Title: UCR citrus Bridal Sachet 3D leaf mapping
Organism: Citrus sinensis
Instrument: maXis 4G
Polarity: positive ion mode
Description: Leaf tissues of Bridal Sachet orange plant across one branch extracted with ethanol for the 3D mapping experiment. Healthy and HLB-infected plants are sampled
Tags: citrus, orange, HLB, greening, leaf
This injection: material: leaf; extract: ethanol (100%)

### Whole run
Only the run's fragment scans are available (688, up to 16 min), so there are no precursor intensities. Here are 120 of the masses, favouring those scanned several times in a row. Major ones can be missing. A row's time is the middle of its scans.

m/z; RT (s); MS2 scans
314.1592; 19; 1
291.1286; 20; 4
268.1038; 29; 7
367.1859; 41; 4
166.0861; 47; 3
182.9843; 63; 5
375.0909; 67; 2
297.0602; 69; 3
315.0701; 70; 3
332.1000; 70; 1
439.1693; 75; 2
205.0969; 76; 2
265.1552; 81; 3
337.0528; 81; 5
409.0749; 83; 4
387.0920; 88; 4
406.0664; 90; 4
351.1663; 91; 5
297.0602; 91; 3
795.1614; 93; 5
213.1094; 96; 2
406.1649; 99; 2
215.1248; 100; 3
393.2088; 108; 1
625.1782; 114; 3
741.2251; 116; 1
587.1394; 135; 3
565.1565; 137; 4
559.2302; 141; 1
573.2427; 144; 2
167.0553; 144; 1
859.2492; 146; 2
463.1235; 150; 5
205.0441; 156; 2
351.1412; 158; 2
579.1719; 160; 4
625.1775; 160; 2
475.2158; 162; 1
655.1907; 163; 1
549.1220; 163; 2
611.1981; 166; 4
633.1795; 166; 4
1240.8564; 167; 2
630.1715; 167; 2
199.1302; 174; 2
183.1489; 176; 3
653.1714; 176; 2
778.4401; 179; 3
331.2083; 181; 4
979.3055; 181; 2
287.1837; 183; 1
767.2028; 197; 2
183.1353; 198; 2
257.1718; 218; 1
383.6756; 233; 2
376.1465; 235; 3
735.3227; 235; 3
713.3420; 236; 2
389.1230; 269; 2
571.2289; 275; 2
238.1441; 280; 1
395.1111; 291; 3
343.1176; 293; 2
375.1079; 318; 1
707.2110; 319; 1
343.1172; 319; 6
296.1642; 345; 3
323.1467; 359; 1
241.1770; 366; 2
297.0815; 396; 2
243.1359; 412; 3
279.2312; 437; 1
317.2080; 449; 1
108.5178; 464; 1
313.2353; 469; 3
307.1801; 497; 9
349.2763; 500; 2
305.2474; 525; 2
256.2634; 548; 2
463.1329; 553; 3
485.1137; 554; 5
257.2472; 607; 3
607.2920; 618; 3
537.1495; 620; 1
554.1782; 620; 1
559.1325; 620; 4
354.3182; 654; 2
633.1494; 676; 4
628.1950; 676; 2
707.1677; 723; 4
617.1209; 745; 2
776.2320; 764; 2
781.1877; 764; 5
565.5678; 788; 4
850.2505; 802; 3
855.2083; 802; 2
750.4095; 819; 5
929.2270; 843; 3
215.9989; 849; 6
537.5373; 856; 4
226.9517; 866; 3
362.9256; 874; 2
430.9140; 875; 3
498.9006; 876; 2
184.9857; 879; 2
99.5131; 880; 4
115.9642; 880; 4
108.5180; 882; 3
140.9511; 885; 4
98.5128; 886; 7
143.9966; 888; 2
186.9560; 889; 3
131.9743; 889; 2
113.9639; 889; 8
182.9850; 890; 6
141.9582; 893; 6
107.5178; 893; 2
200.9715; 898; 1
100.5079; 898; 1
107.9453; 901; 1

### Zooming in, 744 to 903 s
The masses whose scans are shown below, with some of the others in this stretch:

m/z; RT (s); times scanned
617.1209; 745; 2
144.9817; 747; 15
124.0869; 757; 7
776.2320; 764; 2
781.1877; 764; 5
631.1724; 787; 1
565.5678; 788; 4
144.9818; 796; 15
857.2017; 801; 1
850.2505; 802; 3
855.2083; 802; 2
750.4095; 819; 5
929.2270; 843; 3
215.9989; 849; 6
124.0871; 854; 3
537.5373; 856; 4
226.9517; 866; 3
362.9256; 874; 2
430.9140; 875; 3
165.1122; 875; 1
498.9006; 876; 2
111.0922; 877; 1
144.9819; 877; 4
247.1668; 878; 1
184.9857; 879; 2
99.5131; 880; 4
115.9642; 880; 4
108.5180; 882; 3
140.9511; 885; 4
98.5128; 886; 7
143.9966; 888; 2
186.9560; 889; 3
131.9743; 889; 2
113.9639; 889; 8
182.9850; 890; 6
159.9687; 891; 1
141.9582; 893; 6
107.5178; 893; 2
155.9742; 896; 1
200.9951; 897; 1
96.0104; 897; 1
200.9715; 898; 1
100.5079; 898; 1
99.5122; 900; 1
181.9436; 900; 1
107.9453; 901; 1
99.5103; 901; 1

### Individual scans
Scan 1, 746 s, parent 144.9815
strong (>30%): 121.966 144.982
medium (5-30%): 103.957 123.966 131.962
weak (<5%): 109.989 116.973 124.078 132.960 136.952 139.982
Reads as inorganic or metal-containing ion. Estimated probability 0.80.

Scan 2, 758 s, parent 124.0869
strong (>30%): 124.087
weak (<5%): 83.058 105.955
Composition C6H10N3+; not identified further. A better scan would help confirm this.

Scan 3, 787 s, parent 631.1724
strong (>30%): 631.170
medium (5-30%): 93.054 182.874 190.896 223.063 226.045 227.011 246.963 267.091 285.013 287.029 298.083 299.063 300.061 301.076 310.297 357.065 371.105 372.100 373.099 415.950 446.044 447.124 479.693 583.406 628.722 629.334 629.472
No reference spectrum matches. Ranked ion formulas (unconfirmed): C27H32N2NaO14+ 0.09.

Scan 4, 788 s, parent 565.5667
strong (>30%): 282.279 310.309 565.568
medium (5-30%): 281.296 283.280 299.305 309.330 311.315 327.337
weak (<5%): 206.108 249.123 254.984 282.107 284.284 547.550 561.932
[M+H]+ of C36H72N2O2; probably N-[2-(hexadecanoylamino)ethyl]octadecanamide, CCCCCCCCCCCCCCCCCC(=O)NCCNC(=O)CCCCCCCCCCCCCCC or a near isomer. Estimated probability 0.73. Likely class: Fatty Acyls.
Peak assignments:
  m/z 565.568 precursor
  m/z 327.337 C20H43N2O+
  m/z 310.309 C20H40NO+
  m/z 299.305 C18H39N2O+
  m/z 282.279 C18H36NO+
  m/z 281.296 C18H37N2+

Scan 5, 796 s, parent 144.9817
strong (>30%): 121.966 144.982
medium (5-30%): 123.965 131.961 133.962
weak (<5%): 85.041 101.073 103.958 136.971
Reads as inorganic or metal-containing ion. Estimated probability 0.80.

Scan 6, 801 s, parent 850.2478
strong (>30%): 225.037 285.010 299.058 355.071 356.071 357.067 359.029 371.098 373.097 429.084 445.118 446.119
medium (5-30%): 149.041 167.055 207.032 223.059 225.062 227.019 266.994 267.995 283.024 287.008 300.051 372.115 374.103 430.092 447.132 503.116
Reads as siloxane background ion. A better scan would help confirm this. Estimated probability 0.93.

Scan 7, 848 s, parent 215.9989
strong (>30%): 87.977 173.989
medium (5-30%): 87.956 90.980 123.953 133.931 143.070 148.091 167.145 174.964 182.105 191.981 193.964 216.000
Reads as inorganic or metal-containing ion. A better scan would help confirm this. Estimated probability 0.78.

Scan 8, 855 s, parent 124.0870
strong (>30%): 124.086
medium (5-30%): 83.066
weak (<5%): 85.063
Best ion formula, uncertain: C6H10N3+.

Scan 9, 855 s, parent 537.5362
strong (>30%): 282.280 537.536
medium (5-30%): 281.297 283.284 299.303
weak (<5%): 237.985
[M+H]+ of C34H68N2O2; a weak lead is N-[2-(hexadecanoylamino)ethyl]hexadecanamide, CCCCCCCCCCCCCCCC(=O)NCCNC(=O)CCCCCCCCCCCCCCC or something close to it. Estimated probability 0.66. Likely class: Fatty Acyls.
Peak assignments:
  m/z 537.536 precursor
  m/z 299.303 C18H39N2O+
  m/z 282.280 C18H36NO+

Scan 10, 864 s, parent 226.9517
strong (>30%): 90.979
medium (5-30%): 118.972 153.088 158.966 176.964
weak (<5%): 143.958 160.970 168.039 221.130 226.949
Reads as salt cluster ion. Estimated probability 0.97.

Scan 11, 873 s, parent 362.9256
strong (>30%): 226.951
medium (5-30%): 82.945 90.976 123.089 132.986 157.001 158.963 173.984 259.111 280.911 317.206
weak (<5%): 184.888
Reads as salt cluster ion. Estimated probability 0.80.

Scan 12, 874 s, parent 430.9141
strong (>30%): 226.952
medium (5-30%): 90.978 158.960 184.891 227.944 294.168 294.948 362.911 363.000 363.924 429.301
Reads as salt cluster ion. Estimated probability 0.80.

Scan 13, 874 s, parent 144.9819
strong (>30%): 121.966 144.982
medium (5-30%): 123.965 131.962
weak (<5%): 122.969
Reads as inorganic or metal-containing ion. Estimated probability 0.80.

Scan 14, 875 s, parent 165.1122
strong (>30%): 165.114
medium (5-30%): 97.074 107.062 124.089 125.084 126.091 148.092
Best ion formula, uncertain: C8H13N4+. A better scan would help confirm this.

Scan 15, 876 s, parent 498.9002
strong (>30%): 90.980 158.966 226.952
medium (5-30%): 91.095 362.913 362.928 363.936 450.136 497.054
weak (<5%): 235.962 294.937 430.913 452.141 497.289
Reads as salt cluster ion. Estimated probability 0.80.

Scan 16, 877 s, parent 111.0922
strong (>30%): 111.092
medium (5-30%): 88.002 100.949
Best ion formula, uncertain: C6H11N2+. A better scan would help confirm this.

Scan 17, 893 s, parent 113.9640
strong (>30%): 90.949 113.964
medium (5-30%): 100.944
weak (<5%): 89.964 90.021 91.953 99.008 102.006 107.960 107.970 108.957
Likely iron adduct ion: FeC2H4NO+. Estimated probability 0.96.

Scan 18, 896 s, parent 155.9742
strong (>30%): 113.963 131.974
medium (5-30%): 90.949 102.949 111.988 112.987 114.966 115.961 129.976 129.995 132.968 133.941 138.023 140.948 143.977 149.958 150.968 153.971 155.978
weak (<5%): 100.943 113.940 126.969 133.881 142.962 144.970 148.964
Likely iron adduct ion: FeC4H6NO2+. Estimated probability 0.97.

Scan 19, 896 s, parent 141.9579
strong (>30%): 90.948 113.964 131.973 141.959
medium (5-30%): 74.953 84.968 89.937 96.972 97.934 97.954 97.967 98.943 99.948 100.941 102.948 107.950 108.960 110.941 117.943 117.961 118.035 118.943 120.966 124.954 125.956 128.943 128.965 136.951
Reads as inorganic or metal-containing ion. Estimated probability 0.80.

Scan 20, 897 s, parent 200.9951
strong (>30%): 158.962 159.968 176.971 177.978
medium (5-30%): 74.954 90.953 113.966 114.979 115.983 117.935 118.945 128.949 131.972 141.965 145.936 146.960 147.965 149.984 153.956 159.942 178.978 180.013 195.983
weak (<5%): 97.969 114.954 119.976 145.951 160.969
Reads as inorganic or metal-containing ion. Estimated probability 0.80.

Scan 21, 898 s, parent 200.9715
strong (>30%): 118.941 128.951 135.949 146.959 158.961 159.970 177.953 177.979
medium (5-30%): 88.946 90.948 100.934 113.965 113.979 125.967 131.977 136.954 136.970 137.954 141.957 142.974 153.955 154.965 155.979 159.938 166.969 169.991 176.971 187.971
Reads as inorganic or metal-containing ion. A better scan would help confirm this. Estimated probability 0.78.

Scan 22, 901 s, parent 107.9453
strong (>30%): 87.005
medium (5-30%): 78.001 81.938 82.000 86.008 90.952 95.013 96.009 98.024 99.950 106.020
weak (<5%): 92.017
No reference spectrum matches. Formula: undetermined.

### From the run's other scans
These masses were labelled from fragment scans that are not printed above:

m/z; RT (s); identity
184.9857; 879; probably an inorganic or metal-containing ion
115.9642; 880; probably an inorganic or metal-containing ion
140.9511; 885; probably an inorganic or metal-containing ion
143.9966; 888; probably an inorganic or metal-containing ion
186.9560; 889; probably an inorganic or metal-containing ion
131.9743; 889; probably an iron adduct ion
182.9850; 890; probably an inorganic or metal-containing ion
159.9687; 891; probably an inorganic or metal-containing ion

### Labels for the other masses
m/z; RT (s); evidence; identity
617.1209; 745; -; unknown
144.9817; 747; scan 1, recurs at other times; probably an inorganic or metal-containing ion (perhaps background, or a peak's tail)
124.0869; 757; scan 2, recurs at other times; probably C6H10N3+ (perhaps background, or a peak's tail)
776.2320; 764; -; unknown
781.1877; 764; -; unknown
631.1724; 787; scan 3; unknown
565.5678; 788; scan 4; likely N-[2-(hexadecanoylamino)ethyl]octadecanamide or an isomer, C36H72N2O2 [M+H]+, usually a lab contaminant
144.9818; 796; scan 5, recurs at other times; probably an inorganic or metal-containing ion (perhaps background, or a peak's tail)
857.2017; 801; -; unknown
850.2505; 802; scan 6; probably a siloxane background ion
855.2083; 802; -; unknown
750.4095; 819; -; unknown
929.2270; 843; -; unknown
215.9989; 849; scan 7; probably an inorganic or metal-containing ion
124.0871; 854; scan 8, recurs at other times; tentatively C6H10N3+ (perhaps background, or a peak's tail)
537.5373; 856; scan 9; tentatively N-[2-(hexadecanoylamino)ethyl]hexadecanamide or an isomer, C34H68N2O2 [M+H]+, usually a lab contaminant
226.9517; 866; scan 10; probably a salt cluster ion
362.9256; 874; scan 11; probably a salt cluster ion
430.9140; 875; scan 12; probably a salt cluster ion
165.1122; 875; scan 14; tentatively C8H13N4+
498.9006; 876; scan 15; probably a salt cluster ion
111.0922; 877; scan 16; tentatively C6H11N2+
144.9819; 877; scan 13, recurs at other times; probably an inorganic or metal-containing ion (perhaps background, or a peak's tail)
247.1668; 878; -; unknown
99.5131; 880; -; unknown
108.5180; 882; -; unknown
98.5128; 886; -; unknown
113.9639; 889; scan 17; probably an iron adduct ion
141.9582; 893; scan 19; probably an inorganic or metal-containing ion
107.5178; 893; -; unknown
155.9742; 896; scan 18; probably an iron adduct ion
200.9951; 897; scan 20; probably an inorganic or metal-containing ion
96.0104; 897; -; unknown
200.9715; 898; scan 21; probably an inorganic or metal-containing ion
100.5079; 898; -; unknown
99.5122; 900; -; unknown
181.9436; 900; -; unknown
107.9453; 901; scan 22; unknown
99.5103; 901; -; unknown